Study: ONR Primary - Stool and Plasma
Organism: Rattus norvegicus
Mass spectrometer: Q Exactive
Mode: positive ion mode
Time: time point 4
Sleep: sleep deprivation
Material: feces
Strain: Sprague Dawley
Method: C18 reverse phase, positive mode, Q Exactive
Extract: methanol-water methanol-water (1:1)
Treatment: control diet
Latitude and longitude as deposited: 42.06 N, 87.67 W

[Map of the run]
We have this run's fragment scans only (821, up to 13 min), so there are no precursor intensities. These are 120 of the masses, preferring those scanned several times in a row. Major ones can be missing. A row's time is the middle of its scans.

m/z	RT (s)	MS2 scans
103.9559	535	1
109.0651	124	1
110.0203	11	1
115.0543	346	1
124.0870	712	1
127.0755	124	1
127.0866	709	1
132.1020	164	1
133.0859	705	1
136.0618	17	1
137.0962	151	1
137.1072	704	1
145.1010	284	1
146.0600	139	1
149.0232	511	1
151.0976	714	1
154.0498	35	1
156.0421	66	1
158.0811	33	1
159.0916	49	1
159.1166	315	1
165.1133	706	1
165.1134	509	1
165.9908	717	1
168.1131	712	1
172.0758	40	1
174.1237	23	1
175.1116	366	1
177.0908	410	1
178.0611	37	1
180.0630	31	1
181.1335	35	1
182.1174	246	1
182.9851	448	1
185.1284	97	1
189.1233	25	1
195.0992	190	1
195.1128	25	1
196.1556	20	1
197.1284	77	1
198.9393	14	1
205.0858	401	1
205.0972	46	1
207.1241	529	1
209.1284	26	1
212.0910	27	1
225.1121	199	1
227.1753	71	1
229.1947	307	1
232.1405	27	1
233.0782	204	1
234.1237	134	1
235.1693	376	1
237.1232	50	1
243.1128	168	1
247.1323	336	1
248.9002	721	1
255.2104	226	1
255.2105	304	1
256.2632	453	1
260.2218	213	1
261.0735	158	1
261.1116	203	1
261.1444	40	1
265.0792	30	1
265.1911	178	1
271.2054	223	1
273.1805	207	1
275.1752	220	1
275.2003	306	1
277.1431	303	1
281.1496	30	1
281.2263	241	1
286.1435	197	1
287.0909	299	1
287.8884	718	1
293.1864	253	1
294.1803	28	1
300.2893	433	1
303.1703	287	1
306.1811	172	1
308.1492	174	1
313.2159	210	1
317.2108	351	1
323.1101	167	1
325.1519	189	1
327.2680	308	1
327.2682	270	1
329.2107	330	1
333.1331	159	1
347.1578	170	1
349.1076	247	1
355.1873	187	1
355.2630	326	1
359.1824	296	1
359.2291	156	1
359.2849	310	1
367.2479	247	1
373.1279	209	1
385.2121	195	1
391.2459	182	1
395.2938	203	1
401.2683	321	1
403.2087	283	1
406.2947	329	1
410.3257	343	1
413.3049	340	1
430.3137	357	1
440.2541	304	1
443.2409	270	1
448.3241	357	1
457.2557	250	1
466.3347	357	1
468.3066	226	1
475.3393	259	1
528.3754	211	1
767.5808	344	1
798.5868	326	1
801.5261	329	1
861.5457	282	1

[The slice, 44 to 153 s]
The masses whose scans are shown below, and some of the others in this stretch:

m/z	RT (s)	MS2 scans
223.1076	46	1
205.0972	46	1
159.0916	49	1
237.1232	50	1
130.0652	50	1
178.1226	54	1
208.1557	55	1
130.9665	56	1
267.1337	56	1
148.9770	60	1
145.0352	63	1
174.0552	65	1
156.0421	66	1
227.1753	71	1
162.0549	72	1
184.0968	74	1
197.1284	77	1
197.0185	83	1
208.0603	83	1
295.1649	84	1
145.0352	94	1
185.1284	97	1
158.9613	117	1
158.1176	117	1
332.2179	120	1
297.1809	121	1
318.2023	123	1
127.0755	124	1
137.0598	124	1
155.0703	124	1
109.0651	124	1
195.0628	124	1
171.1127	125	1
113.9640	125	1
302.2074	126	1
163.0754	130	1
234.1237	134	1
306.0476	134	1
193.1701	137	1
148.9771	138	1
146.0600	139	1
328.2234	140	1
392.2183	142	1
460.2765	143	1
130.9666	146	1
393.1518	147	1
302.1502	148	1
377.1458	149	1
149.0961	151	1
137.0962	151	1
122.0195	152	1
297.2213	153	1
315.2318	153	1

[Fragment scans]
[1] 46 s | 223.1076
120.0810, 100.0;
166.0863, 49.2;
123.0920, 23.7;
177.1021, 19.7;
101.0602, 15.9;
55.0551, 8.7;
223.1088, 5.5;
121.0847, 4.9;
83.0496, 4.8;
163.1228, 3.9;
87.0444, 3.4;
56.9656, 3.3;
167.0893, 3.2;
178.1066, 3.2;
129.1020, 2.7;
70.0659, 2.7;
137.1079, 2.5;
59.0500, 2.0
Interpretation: Level 3: C11H14N2O3 | [M+H]+ | Glycyl-L-phenylalanine or isomer | NCC(=O)NC(Cc1ccccc1)C(=O)O.
Fragment ions:
- 120.0810 = C8H10N+
- 166.0863 = C9H12NO2+ (C2H3NO lost)
- 177.1021 = C10H13N2O+ (CH2O2 lost)
- 223.1088 = C11H15N2O3+ precursor

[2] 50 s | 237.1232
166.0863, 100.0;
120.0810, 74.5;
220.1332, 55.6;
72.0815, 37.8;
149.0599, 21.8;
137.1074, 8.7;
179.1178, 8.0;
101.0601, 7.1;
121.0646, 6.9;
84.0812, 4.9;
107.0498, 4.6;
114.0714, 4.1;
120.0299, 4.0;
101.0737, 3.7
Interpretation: Likely formula C12H16N2O3 ([M+H]+, ion C12H17N2O3+). Confidence 0.99. Likely class: Carboxylic acids and derivatives.
Possible structures for C12H16N2O3 [M+H]+ (probability):
- Ala-phe, CC(N)C(=O)NC(Cc1ccccc1)C(=O)O (0.16)
- beta-Ala-Phe, NCCC(=O)NC(Cc1ccccc1)C(=O)O (0.10)
- 2-[[2-(methylamino)acetyl]amino]-3-phenylpropanoic acid, CNCC(=O)NC(Cc1ccccc1)C(=O)O (in silico) (0.03)
- not listed (0.71)
Fragment ions:
- 72.0815 = C4H10N+
- 84.0812 = C5H10N+
- 101.0601 = C5H9O2+
- 107.0498 = C7H7O+
- 120.0810 = C8H10N+
- 121.0646 = C8H9O+
- 137.1074 = C8H13N2+
- 149.0599 = C9H9O2+ (C3H8N2O lost)
- 166.0863 = C9H12NO2+ (C3H5NO lost)
- 179.1178 = C10H15N2O+ (C2H2O2 lost)

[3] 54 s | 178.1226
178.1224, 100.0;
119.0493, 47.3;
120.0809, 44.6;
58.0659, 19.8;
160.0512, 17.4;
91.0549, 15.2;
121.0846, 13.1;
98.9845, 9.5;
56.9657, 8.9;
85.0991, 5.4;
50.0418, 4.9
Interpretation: The ion is C11H16NO+. Confidence 1.00.
Possible structures for C11H16NO [M]+ (probability):
- (2-formylphenyl)methyl-trimethylazanium, C[N+](C)(C)Cc1ccccc1C=O (0.38)
- trimethyl(phenacyl)azanium, C[N+](C)(C)CC(=O)c1ccccc1 (0.17)
- (3-formylphenyl)methyl-trimethylazanium, C[N+](C)(C)Cc1cccc(C=O)c1 (0.05)
- (4-formylphenyl)methyl-trimethylazanium, C[N+](C)(C)Cc1ccc(C=O)cc1 (0.05)
- trimethyl-(4-methylbenzoyl)azanium, Cc1ccc(C(=O)[N+](C)(C)C)cc1 (0.04)
- not listed (0.31)
Fragment ions:
- 58.0659 = C3H8N+
- 91.0549 = C7H7+ (C4H9NO lost)
- 119.0493 = C8H7O+ (C3H9N lost)
- 120.0809 = C8H10N+ (C3H6O lost)
- 178.1224 = C11H16NO+ precursor

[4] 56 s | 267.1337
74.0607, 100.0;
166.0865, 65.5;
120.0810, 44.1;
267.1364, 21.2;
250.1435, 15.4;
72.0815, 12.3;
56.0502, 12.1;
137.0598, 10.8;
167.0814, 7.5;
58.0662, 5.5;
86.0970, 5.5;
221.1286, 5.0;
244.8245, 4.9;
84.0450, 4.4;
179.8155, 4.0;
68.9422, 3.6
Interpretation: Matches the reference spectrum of H-Thr-Phe-OH. Formula C13H18N2O4, ion [M+H]+, structure CC(O)C(N)C(=O)NC(Cc1ccccc1)C(=O)O. A positional isomer or stereoisomer could give the same spectrum.
Fragment ions:
- 56.0502 = C3H6N+
- 58.0662 = C3H8N+
- 72.0815 = C4H10N+
- 74.0607 = C3H8NO+
- 84.0450 = C4H6NO+
- 86.0970 = C5H12N+
- 120.0810 = C8H10N+ phenylalanine immonium
- 137.0598 = C8H9O2+
- 166.0865 = C9H12NO2+
- 221.1286 = C12H17N2O2+ (CH2O2 lost)
- 267.1364 = C13H19N2O4+ precursor

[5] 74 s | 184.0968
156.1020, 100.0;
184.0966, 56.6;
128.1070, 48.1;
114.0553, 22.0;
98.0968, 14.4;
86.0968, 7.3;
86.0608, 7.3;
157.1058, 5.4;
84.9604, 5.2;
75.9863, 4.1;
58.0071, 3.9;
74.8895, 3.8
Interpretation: The ion is C9H14NO3+. Confidence 0.98.
Fragment ions:
- 86.0608 = C4H8NO+ (C5H6O2 lost)
- 86.0968 = C5H12N+ (C4H2O3 lost)
- 98.0968 = C6H12N+ (C3H2O3 lost)
- 114.0553 = C5H8NO2+ (C4H6O lost)
- 128.1070 = C7H14NO+ (C2O2 lost)
- 156.1020 = C8H14NO2+ (CO lost)
- 184.0966 = C9H14NO3+ precursor

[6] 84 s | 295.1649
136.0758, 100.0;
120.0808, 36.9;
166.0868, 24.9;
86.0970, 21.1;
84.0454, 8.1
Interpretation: [M+H]+ of C15H22N2O4. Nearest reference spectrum H-Tyr-Leu-OH, CC(C)CC(NC(=O)C(N)Cc1ccc(O)cc1)C(=O)O; the fit is partial, so an isomer is as likely. Compound class: Organic acids and derivatives / Carboxylic acids and derivatives.
Fragment ions:
- 84.0454 = C4H6NO+
- 86.0970 = C5H12N+
- 120.0808 = C8H10N+
- 136.0758 = C8H10NO+
- 166.0868 = C9H12NO2+

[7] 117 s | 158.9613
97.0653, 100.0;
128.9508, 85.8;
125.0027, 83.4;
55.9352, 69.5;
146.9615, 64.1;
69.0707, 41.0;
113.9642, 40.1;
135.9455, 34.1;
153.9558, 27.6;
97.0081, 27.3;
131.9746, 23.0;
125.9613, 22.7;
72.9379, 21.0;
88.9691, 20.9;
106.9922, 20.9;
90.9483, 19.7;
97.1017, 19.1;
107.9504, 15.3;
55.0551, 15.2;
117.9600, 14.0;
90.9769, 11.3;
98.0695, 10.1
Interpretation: Reads as salt cluster ion. Confidence 0.80.

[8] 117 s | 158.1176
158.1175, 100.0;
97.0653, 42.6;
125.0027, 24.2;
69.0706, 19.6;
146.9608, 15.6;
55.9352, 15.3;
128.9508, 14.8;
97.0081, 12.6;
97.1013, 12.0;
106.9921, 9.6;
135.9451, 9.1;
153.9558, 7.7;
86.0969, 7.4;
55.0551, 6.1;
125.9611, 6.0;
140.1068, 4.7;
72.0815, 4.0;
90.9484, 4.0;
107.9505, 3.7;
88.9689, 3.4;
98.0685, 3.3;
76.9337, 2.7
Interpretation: Likely formula C8H15NO2 ([M+H]+, ion C8H16NO2+).

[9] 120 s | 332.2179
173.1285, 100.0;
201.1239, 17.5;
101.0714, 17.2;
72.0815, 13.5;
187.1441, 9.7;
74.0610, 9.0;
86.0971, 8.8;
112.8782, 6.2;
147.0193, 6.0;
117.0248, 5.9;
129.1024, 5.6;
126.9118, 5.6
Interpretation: Likely formula C15H29N3O5 ([M+H]+, ion C15H30N3O5+). Confidence 0.98.
Possible structures for C15H29N3O5 [M+H]+ (probability):
- Thr-Val-Leu, CC(C)CC(NC(=O)C(NC(=O)C(N)C(C)O)C(C)C)C(=O)O (0.21)
- Thr-Val-Ile, CCC(C)C(NC(=O)C(NC(=O)C(N)C(C)O)C(C)C)C(=O)O (0.09)
- not listed (0.70)
Fragment ions:
- 72.0815 = C4H10N+
- 74.0610 = C3H8NO+
- 86.0971 = C5H12N+
- 101.0714 = C4H9N2O+
- 129.1024 = C6H13N2O+
- 173.1285 = C8H17N2O2+
- 187.1441 = C9H19N2O2+
- 201.1239 = C9H17N2O3+

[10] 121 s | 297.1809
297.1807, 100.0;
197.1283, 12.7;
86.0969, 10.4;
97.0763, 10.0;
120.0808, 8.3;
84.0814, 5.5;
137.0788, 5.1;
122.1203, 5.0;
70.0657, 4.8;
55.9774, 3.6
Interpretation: Ion formula probably C15H25N2O4+. A better scan would help confirm this. Confidence 0.79.
Fragment ions:
- 70.0657 = C4H8N+
- 84.0814 = C5H10N+
- 86.0969 = C5H12N+
- 97.0763 = C5H9N2+
- 120.0808 = C8H10N+
- 197.1283 = C10H17N2O2+
- 297.1807 = C15H25N2O4+ precursor

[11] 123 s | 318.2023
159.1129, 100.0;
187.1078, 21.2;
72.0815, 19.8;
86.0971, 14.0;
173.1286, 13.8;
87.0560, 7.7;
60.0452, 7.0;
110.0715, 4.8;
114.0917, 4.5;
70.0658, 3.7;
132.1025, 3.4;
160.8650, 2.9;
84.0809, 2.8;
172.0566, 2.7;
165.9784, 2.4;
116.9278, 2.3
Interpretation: Likely formula C14H27N3O5 ([M+H]+, ion C14H28N3O5+). Confidence 0.99. Likely class: Carboxylic acids and derivatives.
Possible structures for C14H27N3O5 [M+H]+ (probability):
- Ser-Val-Leu, CC(C)CC(NC(=O)C(NC(=O)C(N)CO)C(C)C)C(=O)O (0.15)
- Ser-Val-Ile, CCC(C)C(NC(=O)C(NC(=O)C(N)CO)C(C)C)C(=O)O (0.12)
- not listed (0.73)
Fragment ions:
- 60.0452 = C2H6NO+
- 72.0815 = C4H10N+
- 86.0971 = C5H12N+
- 87.0560 = C3H7N2O+
- 110.0715 = C5H8N3+
- 114.0917 = C6H12NO+
- 159.1129 = C7H15N2O2+
- 173.1286 = C8H17N2O2+
- 187.1078 = C8H15N2O3+

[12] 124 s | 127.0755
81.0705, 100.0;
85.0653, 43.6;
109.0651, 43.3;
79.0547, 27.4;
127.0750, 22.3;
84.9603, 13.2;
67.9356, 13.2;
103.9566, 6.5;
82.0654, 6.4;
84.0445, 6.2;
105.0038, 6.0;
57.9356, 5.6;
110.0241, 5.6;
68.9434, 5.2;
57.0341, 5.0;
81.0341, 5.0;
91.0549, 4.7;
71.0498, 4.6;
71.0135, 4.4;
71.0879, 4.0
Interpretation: Likely formula C7H10O2 ([M+H]+, ion C7H11O2+). Confidence 0.95.
Fragment ions:
- 57.0341 = C3H5O+ (C4H6O lost)
- 71.0135 = C3H3O2+ (C4H8 lost)
- 71.0498 = C4H7O+ (C3H4O lost)
- 79.0547 = C6H7+ (CH4O2 lost)
- 81.0341 = C5H5O+ (C2H6O lost)
- 81.0705 = C6H9+ (CH2O2 lost)
- 85.0653 = C5H9O+ (C2H2O lost)
- 91.0549 = C7H7+ (2 H2O lost)
- 109.0651 = C7H9O+ (H2O lost)
- 127.0750 = C7H11O2+ precursor

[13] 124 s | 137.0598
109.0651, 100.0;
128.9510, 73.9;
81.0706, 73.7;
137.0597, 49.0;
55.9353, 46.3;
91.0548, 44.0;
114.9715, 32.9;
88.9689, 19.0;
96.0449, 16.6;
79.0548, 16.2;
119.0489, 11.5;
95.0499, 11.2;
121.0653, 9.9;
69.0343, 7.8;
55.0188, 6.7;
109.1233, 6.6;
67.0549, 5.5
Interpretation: The ion is C8H9O2+. Confidence 1.00.
Possible structures for C8H8O2 [M+H]+ (probability):
- 2,5-Dimethyl-1,4-benzoquinone, CC1=CC(=O)C(C)=CC1=O (0.07)
- Phenylacetic acid, O=C(O)Cc1ccccc1 (0.05)
- not listed (0.88)
Fragment ions:
- 55.0188 = C3H3O+ (C5H6O lost)
- 67.0549 = C5H7+ (C3H2O2 lost)
- 69.0343 = C4H5O+ (C4H4O lost)
- 79.0548 = C6H7+ (C2H2O2 lost)
- 81.0706 = C6H9+ (C2O2 lost)
- 91.0548 = C7H7+ (CH2O2 lost)
- 95.0499 = C6H7O+ (C2H2O lost)
- 109.0651 = C7H9O+ (CO lost)
- 119.0489 = C8H7O+ (H2O lost)
- 137.0597 = C8H9O2+ precursor

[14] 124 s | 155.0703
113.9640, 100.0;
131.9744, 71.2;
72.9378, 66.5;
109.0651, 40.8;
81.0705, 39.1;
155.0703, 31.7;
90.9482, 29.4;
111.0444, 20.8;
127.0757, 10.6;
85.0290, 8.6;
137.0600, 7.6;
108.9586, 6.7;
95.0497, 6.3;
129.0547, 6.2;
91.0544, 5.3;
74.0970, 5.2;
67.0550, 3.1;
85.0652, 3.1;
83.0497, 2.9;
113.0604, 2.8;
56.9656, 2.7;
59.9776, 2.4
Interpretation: The ion is C8H11O3+. Some main peaks are unassigned, so the spectrum may be mixed.

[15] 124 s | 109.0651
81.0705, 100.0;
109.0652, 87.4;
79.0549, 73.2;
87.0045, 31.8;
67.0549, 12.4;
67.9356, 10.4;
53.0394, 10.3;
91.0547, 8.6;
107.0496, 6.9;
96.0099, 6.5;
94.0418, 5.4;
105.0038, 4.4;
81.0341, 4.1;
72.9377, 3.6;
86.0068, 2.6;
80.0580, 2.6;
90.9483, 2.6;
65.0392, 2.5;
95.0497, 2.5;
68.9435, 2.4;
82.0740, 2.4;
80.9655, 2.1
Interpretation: Elutes with scan 12, and together they fit one molecule, C7H10O2, as [M+H]+ there and [M+H-H2O]+ here. The ion is then C7H9O+.
Fragment ions:
- 53.0394 = C4H5+ (C3H4O lost)
- 67.0549 = C5H7+ (C2H2O lost)
- 79.0549 = C6H7+ (CH2O lost)
- 81.0341 = C5H5O+ (C2H4 lost)
- 81.0705 = C6H9+ (CO lost)
- 91.0547 = C7H7+ (H2O lost)
- 109.0652 = C7H9O+ precursor

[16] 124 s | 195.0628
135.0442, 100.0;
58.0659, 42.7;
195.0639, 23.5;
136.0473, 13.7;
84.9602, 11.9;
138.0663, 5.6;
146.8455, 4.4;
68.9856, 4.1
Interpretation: Ion formula probably C8H12NaO4+. This ion alone may not settle the call. Confidence 0.88.
Fragment ions:
- 135.0442 = C8H7O2+
- 195.0639 = C8H12NaO4+ precursor

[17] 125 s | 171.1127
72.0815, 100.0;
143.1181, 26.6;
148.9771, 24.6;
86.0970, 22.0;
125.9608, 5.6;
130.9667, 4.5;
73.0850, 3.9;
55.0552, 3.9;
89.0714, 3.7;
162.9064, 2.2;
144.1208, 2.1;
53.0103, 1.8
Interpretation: Likely formula C8H14N2O2 ([M+H]+, ion C8H15N2O2+). Confidence 0.84. Likely class: Carboxylic acids and derivatives.
Possible structures for C8H14N2O2 [M+H]+ (probability):
- 2-methyl-5-propan-2-yl-2,5-dihydropyrazine-3,6-diol, CC1N=C(O)C(C(C)C)N=C1O (0.35)
- not listed (0.65)
Fragment ions:
- 72.0815 = C4H10N+ (C4H5NO2 lost)
- 86.0970 = C5H12N+ (C3H3NO2 lost)
- 143.1181 = C7H15N2O+ (CO lost)

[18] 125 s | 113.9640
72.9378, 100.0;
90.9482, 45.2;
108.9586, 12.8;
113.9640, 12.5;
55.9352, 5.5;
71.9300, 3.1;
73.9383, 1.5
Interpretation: Reads as inorganic or metal-containing ion. Confidence 0.80.

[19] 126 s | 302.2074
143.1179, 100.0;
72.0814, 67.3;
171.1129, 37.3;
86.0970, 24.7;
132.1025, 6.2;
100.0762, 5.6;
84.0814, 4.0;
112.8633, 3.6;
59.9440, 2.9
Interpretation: Likely formula C14H27N3O4 ([M+H]+, ion C14H28N3O4+). Confidence 0.99.
Possible structures for C14H27N3O4 [M+H]+ (probability):
- Ala-Val-Ile, CCC(C)C(NC(=O)C(NC(=O)C(C)N)C(C)C)C(=O)O (0.18)
- Ala-Val-Leu, CC(C)CC(NC(=O)C(NC(=O)C(C)N)C(C)C)C(=O)O (0.12)
- not listed (0.70)
Fragment ions:
- 72.0814 = C4H10N+
- 86.0970 = C5H12N+
- 100.0762 = C5H10NO+
- 132.1025 = C6H14NO2+
- 143.1179 = C7H15N2O+
- 171.1129 = C8H15N2O2+

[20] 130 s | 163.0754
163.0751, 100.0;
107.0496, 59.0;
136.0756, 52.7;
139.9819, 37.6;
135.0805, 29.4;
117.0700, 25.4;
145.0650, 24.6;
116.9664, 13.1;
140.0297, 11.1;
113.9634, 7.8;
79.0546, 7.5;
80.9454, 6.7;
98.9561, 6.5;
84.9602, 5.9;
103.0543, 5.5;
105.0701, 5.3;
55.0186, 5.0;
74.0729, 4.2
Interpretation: The ion is C10H11O2+. Confidence 0.93.
Fragment ions:
- 55.0186 = C3H3O+
- 79.0546 = C6H7+ (C4H4O2 lost)
- 103.0543 = C8H7+ (C2H4O2 lost)
- 105.0701 = C8H9+ (C2H2O2 lost)
- 107.0496 = C7H7O+ (C3H4O lost)
- 117.0700 = C9H9+ (CH2O2 lost)
- 135.0805 = C9H11O+ (CO lost)
- 145.0650 = C10H9O+ (H2O lost)
- 163.0751 = C10H11O2+ precursor

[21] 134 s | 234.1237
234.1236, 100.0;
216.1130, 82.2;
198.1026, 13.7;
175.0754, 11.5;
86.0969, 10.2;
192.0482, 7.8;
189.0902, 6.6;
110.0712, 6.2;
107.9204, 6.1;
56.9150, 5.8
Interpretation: Ion formula probably C12H16N3O2+. Confidence 0.80.
Fragment ions:
- 86.0969 = C5H12N+
- 110.0712 = C5H8N3+
- 175.0754 = C11H11O2+ (CH5N3 lost)
- 198.1026 = C12H12N3+ (2 H2O lost)
- 216.1130 = C12H14N3O+ (H2O lost)
- 234.1236 = C12H16N3O2+ precursor

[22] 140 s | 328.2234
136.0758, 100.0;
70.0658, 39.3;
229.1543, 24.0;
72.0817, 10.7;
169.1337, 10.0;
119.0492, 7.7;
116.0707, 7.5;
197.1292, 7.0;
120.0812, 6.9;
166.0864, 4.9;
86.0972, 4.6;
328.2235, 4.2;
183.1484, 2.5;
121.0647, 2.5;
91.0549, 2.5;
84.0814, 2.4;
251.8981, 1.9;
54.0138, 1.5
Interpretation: Likely formula C16H29N3O4 ([M+H]+, ion C16H30N3O4+). Confidence 0.96.
Possible structures for C16H29N3O4 [M+H]+ (probability):
- Diprotin B, CC(C)CC(NC(=O)C1CCCN1C(=O)C(N)C(C)C)C(=O)O (0.31)
- CCC(C)C(NC(=O)C1CCCN1C(=O)C(N)C(C)C)C(=O)O (0.10)
- not listed (0.59)
Fragment ions:
- 70.0658 = C4H8N+
- 72.0817 = C4H10N+
- 86.0972 = C5H12N+
- 116.0707 = C5H10NO2+
- 119.0492 = C8H7O+
- 120.0812 = C8H10N+
- 136.0758 = C8H10NO+
- 166.0864 = C9H12NO2+
- 169.1337 = C9H17N2O+
- 197.1292 = C10H17N2O2+
- 229.1543 = C11H21N2O3+ (C5H9NO lost)
- 328.2235 = C16H30N3O4+ precursor

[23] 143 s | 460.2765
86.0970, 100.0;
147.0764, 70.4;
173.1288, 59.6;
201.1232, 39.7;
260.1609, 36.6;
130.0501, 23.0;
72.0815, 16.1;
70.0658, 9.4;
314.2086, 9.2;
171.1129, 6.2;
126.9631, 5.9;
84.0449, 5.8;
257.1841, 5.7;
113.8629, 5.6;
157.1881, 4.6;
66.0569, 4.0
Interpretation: Likely formula C20H37N5O7 ([M+H]+, ion C20H38N5O7+). Confidence 0.98.
Fragment ions:
- 70.0658 = C4H8N+
- 72.0815 = C4H10N+
- 84.0449 = C4H6NO+
- 86.0970 = C5H12N+
- 130.0501 = C5H8NO3+
- 147.0764 = C5H11N2O3+
- 171.1129 = C8H15N2O2+
- 173.1288 = C8H17N2O2+
- 201.1232 = C9H17N2O3+
- 260.1609 = C11H22N3O4+
- 314.2086 = C15H28N3O4+

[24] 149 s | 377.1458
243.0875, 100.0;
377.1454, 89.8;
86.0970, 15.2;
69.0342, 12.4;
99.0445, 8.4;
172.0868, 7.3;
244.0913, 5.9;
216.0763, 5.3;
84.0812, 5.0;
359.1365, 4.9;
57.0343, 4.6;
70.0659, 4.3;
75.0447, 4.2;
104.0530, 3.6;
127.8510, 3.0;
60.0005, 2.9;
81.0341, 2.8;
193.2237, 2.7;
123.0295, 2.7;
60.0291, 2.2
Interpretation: [M+H]+ of C17H20N4O6: Riboflavin, Cc1cc2nc3c(=O)[nH]c(=O)nc-3n(CC(O)C(O)C(O)CO)c2cc1C. Confidence 0.90.
Possible structures for C17H20N4O6 [M+H]+ (probability):
- Riboflavin, Cc1cc2nc3c(=O)[nH]c(=O)nc-3n(CC(O)C(O)C(O)CO)c2cc1C (0.90)
- not listed (0.10)
Fragment ions:
- 57.0343 = C3H5O+
- 69.0342 = C4H5O+
- 70.0659 = C4H8N+
- 75.0447 = C3H7O2+
- 84.0812 = C5H10N+
- 86.0970 = C5H12N+
- 99.0445 = C5H7O2+
- 172.0868 = C10H10N3+
- 216.0763 = C11H10N3O2+
- 359.1365 = C17H19N4O5+ (H2O lost)
- 377.1454 = C17H21N4O6+ precursor

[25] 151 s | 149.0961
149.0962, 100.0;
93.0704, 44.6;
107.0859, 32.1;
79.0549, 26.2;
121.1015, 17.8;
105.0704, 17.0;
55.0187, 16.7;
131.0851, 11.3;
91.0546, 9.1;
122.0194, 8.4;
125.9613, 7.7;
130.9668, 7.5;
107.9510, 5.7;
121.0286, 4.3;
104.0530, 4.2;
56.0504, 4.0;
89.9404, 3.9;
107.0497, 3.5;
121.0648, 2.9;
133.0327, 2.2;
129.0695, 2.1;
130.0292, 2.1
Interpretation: The ion is C10H13O+. Confidence 1.00.
Possible structures for C10H14O2 [M+H-H2O]+ (probability):
- 4-cyclohexa-1,5-dien-1-ylbutanoic acid, O=C(O)CCCC1=CCCC=C1 (0.04)
- not listed (0.96)
Fragment ions:
- 55.0187 = C3H3O+ (C7H10 lost)
- 79.0549 = C6H7+ (C4H6O lost)
- 91.0546 = C7H7+ (C3H6O lost)
- 93.0704 = C7H9+ (C3H4O lost)
- 105.0704 = C8H9+ (C2H4O lost)
- 107.0497 = C7H7O+ (C3H6 lost)
- 107.0859 = C8H11+ (C2H2O lost)
- 121.0648 = C8H9O+ (C2H4 lost)
- 121.1015 = C9H13+ (CO lost)
- 131.0851 = C10H11+ (H2O lost)
- 149.0962 = C10H13O+ precursor

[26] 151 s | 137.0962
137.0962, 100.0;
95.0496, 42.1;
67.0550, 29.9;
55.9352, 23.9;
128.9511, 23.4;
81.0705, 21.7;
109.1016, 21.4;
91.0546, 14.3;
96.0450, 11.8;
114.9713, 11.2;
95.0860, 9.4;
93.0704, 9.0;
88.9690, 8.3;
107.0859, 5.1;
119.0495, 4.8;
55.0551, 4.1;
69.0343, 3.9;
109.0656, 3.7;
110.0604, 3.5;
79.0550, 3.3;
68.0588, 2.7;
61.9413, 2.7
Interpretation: The ion is C9H13O+. Confidence 1.00.
Fragment ions:
- 55.0551 = C4H7+ (C5H6O lost)
- 67.0550 = C5H7+ (C4H6O lost)
- 69.0343 = C4H5O+ (C5H8 lost)
- 79.0550 = C6H7+ (C3H6O lost)
- 81.0705 = C6H9+ (C3H4O lost)
- 91.0546 = C7H7+ (C2H6O lost)
- 93.0704 = C7H9+ (C2H4O lost)
- 95.0496 = C6H7O+ (C3H6 lost)
- 95.0860 = C7H11+ (C2H2O lost)
- 107.0859 = C8H11+ (CH2O lost)
- 109.0656 = C7H9O+ (C2H4 lost)
- 109.1016 = C8H13+ (CO lost)
- 137.0962 = C9H13O+ precursor

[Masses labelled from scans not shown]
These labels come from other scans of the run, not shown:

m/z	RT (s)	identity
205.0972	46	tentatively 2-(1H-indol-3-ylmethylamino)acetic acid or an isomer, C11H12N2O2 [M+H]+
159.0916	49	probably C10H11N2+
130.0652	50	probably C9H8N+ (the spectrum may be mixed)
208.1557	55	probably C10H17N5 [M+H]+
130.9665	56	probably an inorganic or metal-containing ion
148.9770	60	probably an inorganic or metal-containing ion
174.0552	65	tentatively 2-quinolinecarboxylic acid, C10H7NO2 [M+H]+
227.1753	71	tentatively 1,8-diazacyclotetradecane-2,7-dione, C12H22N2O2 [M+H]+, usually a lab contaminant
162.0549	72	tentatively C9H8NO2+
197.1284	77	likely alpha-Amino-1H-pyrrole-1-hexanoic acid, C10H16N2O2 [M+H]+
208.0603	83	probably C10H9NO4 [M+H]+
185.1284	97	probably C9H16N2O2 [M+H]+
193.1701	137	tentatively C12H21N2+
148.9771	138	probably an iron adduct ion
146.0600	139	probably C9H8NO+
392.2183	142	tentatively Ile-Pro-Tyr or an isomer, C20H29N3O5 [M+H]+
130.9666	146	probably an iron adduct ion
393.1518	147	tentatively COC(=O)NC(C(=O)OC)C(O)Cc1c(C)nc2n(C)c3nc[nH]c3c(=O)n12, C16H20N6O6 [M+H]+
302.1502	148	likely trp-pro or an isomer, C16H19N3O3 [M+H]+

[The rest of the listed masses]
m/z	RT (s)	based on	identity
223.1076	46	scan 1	tentatively Glycyl-L-phenylalanine or an isomer, C11H14N2O3 [M+H]+
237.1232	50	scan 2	probably C12H16N2O3 [M+H]+
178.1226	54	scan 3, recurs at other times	C11H16NO+ (perhaps background, or a peak's tail)
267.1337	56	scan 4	putatively H-Thr-Phe-OH, C13H18N2O4 [M+H]+
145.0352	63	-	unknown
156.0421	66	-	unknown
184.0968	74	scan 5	C9H14NO3+
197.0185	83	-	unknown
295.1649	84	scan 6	tentatively H-Tyr-Leu-OH or an isomer, C15H22N2O4 [M+H]+
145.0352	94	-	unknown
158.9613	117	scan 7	probably a salt cluster ion
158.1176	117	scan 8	probably C8H15NO2 [M+H]+
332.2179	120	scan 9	probably C15H29N3O5 [M+H]+
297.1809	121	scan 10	tentatively C15H25N2O4+
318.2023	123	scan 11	probably C14H27N3O5 [M+H]+
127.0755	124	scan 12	probably C7H10O2 [M+H]+
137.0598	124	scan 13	C8H9O2+
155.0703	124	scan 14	probably C8H11O3+ (the spectrum may be mixed)
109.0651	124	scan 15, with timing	probably [M+H-H2O]+ of the molecule that gives 127.0755 (C7H10O2)
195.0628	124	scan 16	tentatively C8H12NaO4+
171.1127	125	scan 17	probably C8H14N2O2 [M+H]+
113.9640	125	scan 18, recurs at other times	probably an inorganic or metal-containing ion (perhaps background, or a peak's tail)
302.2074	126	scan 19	probably C14H27N3O4 [M+H]+
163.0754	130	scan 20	C10H11O2+
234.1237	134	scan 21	tentatively C12H16N3O2+
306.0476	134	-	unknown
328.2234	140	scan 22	probably C16H29N3O4 [M+H]+
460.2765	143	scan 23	probably C20H37N5O7 [M+H]+
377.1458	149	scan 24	Riboflavin, C17H20N4O6 [M+H]+
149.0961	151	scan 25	C10H13O+
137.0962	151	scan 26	C9H13O+
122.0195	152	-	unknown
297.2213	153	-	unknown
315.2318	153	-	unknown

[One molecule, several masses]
- At 124 s, 2 masses probably come from one molecule, C7H10O2: 127.0755 [M+H]+ and 109.0651 [M+H-H2O]+.